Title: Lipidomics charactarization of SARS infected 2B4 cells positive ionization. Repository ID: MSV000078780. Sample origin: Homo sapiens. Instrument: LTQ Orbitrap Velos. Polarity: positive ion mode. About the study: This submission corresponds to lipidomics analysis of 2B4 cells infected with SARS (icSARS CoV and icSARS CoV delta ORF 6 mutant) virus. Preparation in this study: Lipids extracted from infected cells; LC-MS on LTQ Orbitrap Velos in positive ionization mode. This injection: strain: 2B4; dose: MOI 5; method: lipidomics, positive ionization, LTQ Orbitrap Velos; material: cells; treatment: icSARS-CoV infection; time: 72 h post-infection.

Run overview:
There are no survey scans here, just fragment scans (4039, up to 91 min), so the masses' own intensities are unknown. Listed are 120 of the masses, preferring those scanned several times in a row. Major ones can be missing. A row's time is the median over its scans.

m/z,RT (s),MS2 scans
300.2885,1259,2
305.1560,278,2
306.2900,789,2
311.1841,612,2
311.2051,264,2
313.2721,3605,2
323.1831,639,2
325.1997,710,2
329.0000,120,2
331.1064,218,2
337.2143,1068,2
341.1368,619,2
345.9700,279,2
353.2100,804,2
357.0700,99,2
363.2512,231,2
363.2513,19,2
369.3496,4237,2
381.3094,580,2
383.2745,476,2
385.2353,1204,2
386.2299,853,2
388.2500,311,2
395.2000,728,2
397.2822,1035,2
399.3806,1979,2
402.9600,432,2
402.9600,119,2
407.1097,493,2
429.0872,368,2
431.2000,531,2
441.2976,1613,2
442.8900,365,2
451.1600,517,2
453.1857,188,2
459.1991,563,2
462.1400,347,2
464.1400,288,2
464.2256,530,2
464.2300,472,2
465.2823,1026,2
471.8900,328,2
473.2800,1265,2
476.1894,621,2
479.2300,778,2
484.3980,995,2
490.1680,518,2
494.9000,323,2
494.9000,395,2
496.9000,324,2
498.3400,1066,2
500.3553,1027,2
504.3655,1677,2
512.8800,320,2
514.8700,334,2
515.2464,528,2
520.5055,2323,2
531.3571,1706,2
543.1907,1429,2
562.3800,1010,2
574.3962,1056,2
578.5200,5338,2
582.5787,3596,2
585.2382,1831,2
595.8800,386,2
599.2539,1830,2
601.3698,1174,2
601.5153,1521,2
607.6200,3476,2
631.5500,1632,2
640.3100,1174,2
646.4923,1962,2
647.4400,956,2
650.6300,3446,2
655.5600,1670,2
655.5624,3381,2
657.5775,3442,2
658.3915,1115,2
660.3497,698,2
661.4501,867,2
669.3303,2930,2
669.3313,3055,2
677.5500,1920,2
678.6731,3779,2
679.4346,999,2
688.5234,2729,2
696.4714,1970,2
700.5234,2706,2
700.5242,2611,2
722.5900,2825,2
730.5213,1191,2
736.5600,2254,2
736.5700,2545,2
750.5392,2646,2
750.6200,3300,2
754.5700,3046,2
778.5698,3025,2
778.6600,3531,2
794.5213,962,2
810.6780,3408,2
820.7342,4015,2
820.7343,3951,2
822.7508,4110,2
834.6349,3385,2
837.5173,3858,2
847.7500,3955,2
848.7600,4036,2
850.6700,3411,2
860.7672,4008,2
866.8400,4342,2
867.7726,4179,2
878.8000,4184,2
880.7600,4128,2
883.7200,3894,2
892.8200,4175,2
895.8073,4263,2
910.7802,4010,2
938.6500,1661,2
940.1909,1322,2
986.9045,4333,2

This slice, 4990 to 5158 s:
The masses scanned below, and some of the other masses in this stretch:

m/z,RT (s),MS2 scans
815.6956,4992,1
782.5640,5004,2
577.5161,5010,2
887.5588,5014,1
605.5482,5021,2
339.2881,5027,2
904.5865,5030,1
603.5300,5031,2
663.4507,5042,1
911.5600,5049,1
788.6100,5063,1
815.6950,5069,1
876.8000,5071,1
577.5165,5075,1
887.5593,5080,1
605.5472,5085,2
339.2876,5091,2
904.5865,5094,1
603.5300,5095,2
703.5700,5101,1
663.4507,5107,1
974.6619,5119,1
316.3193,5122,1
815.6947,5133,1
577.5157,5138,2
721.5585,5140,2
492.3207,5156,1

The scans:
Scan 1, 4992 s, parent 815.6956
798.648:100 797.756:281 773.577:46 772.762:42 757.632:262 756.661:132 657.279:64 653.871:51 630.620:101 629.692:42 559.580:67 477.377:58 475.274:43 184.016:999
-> Tentatively the lipid SM 42:1;O2 (C47H95N2O6P, [M+H]+). (p = 0.58).
Assigned peaks:
- 184.016: C7H7NO3P+
- 559.580: C39H75O+
- 629.692: C45H89+ (C2H7N2O6P lost)
- 756.661: C45H91NO5P+ (C2H5NO lost)

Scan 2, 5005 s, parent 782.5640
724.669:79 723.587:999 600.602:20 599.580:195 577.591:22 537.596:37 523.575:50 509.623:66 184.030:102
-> The ion is C42H82NNaO8P+. This scan alone may not settle the call. Some main peaks are unassigned, so the spectrum may be mixed.

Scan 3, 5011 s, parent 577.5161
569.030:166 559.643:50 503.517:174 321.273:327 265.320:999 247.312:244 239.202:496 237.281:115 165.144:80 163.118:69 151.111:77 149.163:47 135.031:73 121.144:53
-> The ion is C37H69O4+. This scan alone may not settle the call.

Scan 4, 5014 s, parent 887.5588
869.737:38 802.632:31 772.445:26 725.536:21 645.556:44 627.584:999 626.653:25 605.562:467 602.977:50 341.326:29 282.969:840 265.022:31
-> Tentatively the lipid PI 38:4 (C47H83O13P, [M+H]+). This scan alone may not settle the call. (p = 0.69).
Assigned peaks:
- 627.584: C46H75+

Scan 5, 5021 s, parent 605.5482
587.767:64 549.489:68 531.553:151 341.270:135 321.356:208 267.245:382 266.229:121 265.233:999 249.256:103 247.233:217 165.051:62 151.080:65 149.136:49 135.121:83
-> Tentative composition C39H73O4+. Some main peaks are unassigned, so the spectrum may be mixed.

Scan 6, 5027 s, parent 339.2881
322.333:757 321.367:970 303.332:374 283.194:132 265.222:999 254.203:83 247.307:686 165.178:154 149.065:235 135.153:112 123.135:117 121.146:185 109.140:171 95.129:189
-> Tentative composition C21H39O3+. This scan alone may not settle the call. Some main peaks are unassigned, so the spectrum may be mixed.

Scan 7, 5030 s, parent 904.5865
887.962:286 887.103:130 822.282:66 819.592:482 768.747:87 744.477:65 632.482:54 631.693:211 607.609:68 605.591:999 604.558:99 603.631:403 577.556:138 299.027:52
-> Tentative composition C47H87NO13P+. This scan alone may not settle the call.

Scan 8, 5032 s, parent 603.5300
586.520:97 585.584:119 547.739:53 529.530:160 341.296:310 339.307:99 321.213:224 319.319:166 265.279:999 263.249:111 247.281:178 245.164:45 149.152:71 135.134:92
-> The ion is C39H71O4+. This scan alone may not settle the call. Some main peaks are unassigned, so the spectrum may be mixed.

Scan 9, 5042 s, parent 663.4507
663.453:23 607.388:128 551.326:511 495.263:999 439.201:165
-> Likely Tris(2,4-di-tert-butylphenyl)phosphate, CC(C)(C)c1ccc(OP(=O)(Oc2ccc(C(C)(C)C)cc2C(C)(C)C)Oc2ccc(C(C)(C)C)cc2C(C)(C)C)c(C(C)(C)C)c1 or a close isomer (C42H63O4P, [M+H]+). (p = 0.75).
Assigned peaks:
- 439.201: C26H32O4P+
- 495.263: C30H40O4P+ (C12H24 lost)
- 551.326: C34H48O4P+ (C8H16 lost)
- 607.388: C38H56O4P+ (C4H8 lost)
- 663.453: precursor
Chance of each structure for C42H63O4P [M+H]+:
- Tris(2,4-di-tert-butylphenyl)phosphate, CC(C)(C)c1ccc(OP(=O)(Oc2ccc(C(C)(C)C)cc2C(C)(C)C)Oc2ccc(C(C)(C)C)cc2C(C)(C)C)c(C(C)(C)C)c1, p=0.43
- tris(3,5-ditert-butylphenyl) phosphate, CC(C)(C)c1cc(OP(=O)(Oc2cc(C(C)(C)C)cc(C(C)(C)C)c2)Oc2cc(C(C)(C)C)cc(C(C)(C)C)c2)cc(C(C)(C)C)c1, p=0.04
- not listed, p=0.53

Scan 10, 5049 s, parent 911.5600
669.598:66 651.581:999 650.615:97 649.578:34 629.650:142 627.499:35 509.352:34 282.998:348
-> Tentatively the lipid PI 38:3 (C47H85O13P, [M+Na]+). This scan alone may not settle the call. (p = 0.55).
Assigned peaks:
- 282.998: C9H9NaO7P+
- 669.598: C41H81O6+

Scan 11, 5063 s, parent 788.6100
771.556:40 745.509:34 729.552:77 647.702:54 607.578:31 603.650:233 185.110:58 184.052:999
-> Ion C44H87NO8P+, likely [M+H]+ of C44H86NO8P; structure open. This scan alone may not settle the call. (p = 0.75)

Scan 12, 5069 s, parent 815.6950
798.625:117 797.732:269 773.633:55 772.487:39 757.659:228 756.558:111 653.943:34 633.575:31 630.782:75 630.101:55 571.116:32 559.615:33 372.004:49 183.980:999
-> Tentative composition C47H96N2O6P+.

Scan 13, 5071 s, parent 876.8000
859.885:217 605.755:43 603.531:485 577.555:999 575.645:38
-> Tentative composition C55H106NO6+.
Assigned peaks:
- 577.555: C38H73O3+
- 603.531: C39H71O4+

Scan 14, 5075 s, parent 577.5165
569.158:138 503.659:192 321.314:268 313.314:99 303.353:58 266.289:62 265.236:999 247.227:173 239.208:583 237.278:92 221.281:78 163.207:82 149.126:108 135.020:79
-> Tentative composition C37H69O4+.

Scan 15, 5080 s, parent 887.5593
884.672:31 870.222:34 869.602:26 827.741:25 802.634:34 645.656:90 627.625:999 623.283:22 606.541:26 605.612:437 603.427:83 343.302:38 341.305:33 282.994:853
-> Tentative composition C47H84O13P+. This scan alone may not settle the call.

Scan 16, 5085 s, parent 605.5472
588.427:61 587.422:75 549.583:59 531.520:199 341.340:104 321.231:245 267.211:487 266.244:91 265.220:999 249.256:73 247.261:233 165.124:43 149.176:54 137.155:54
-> Tentative composition C39H73O4+.

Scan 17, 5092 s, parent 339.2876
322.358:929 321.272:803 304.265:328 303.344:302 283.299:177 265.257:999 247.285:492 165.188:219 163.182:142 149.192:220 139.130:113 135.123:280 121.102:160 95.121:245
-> The ion is C21H39O3+. This scan alone may not settle the call. Some main peaks are unassigned, so the spectrum may be mixed.

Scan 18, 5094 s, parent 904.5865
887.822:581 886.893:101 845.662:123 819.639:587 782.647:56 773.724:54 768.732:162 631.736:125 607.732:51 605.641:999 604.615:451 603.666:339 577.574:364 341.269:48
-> Tentative composition C47H87NO13P+.

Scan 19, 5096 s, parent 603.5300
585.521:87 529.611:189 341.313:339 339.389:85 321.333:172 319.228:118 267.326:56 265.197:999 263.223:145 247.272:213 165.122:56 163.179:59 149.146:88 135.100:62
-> The ion is C39H71O4+. This scan alone may not settle the call.

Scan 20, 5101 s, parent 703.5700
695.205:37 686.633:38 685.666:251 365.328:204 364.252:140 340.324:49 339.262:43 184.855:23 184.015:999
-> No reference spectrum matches. Candidate ion formulas, none certain: C39H80N2O6P+, score 0.23.

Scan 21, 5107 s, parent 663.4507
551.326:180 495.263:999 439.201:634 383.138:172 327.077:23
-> Likely Tris(2,4-di-tert-butylphenyl)phosphate, CC(C)(C)c1ccc(OP(=O)(Oc2ccc(C(C)(C)C)cc2C(C)(C)C)Oc2ccc(C(C)(C)C)cc2C(C)(C)C)c(C(C)(C)C)c1 or a close isomer (C42H63O4P, [M+H]+). (p = 0.83).
Assigned peaks:
- 383.138: C22H24O4P+
- 439.201: C26H32O4P+
- 495.263: C30H40O4P+ (C12H24 lost)
- 551.326: C34H48O4P+ (C8H16 lost)
Chance of each structure for C42H63O4P [M+H]+:
- Tris(2,4-di-tert-butylphenyl)phosphate, CC(C)(C)c1ccc(OP(=O)(Oc2ccc(C(C)(C)C)cc2C(C)(C)C)Oc2ccc(C(C)(C)C)cc2C(C)(C)C)c(C(C)(C)C)c1, p=0.43
- tris(3,5-ditert-butylphenyl) phosphate, CC(C)(C)c1cc(OP(=O)(Oc2cc(C(C)(C)C)cc(C(C)(C)C)c2)Oc2cc(C(C)(C)C)cc(C(C)(C)C)c2)cc(C(C)(C)C)c1, p=0.03
- not listed, p=0.54

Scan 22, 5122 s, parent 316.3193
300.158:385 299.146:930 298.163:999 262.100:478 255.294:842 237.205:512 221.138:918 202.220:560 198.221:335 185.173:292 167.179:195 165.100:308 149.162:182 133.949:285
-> Tentative composition C19H42NO2+. Some main peaks are unassigned, so the spectrum may be mixed.

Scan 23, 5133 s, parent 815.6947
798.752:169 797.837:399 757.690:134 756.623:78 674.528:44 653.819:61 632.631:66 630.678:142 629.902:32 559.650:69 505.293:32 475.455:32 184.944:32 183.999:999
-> Tentative composition C47H96N2O6P+.

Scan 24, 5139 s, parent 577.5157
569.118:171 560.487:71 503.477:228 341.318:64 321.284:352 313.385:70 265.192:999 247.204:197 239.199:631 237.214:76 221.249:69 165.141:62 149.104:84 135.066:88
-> The ion is C37H69O4+. This scan alone may not settle the call.

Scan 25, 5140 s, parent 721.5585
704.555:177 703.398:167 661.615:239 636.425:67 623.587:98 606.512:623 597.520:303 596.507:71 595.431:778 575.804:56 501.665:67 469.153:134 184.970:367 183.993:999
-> Tentative composition C42H78N2O5P+. This scan alone may not settle the call.

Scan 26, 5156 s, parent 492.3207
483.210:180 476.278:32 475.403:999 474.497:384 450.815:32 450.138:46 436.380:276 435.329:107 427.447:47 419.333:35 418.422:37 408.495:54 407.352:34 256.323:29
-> Tentative composition C28H47NO4P+. Another ion of the same compound would help confirm this. Some main peaks are unassigned, so the spectrum may be mixed.

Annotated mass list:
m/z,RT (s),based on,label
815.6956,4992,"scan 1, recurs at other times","tentatively SM 42:1;O2, C47H95N2O6P [M+H]+ (perhaps background, or a peak's tail)"
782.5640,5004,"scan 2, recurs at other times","probably C42H82NNaO8P+ (the spectrum may be mixed) (perhaps background, or a peak's tail)"
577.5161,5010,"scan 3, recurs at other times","probably C37H69O4+ (perhaps background, or a peak's tail)"
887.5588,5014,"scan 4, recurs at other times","tentatively PI 38:4, C47H83O13P [M+H]+ (perhaps background, or a peak's tail)"
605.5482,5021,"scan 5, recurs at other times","tentatively C39H73O4+ (the spectrum may be mixed) (perhaps background, or a peak's tail)"
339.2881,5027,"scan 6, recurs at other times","tentatively C21H39O3+ (the spectrum may be mixed) (perhaps background, or a peak's tail)"
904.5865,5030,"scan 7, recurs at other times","tentatively C47H87NO13P+ (perhaps background, or a peak's tail)"
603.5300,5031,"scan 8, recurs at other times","probably C39H71O4+ (the spectrum may be mixed) (perhaps background, or a peak's tail)"
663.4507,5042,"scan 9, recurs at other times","likely Tris(2,4-di-tert-butylphenyl)phosphate or an isomer, C42H63O4P [M+H]+, usually a lab contaminant (perhaps background, or a peak's tail)"
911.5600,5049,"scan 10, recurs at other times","tentatively PI 38:3, C47H85O13P [M+Na]+ (perhaps background, or a peak's tail)"
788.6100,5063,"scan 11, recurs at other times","probably C44H86NO8P [M+H]+ (perhaps background, or a peak's tail)"
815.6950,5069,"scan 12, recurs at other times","tentatively C47H96N2O6P+ (perhaps background, or a peak's tail)"
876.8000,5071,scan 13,tentatively C55H106NO6+
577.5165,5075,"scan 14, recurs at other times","tentatively C37H69O4+ (perhaps background, or a peak's tail)"
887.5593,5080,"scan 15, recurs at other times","tentatively C47H84O13P+ (perhaps background, or a peak's tail)"
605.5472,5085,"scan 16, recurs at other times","tentatively C39H73O4+ (perhaps background, or a peak's tail)"
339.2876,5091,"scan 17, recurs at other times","probably C21H39O3+ (the spectrum may be mixed) (perhaps background, or a peak's tail)"
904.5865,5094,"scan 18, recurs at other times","tentatively C47H87NO13P+ (perhaps background, or a peak's tail)"
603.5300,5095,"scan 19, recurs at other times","probably C39H71O4+ (perhaps background, or a peak's tail)"
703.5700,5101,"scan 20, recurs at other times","unassigned (perhaps background, or a peak's tail)"
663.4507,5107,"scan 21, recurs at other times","likely Tris(2,4-di-tert-butylphenyl)phosphate or an isomer, C42H63O4P [M+H]+, usually a lab contaminant (perhaps background, or a peak's tail)"
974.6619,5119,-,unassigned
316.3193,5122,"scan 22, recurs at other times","tentatively C19H42NO2+ (the spectrum may be mixed) (perhaps background, or a peak's tail)"
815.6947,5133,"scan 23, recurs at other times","tentatively C47H96N2O6P+ (perhaps background, or a peak's tail)"
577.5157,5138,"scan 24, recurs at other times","probably C37H69O4+ (perhaps background, or a peak's tail)"
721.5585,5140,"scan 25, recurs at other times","tentatively C42H78N2O5P+ (perhaps background, or a peak's tail)"
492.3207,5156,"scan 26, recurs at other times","tentatively C28H47NO4P+ (the spectrum may be mixed) (perhaps background, or a peak's tail)"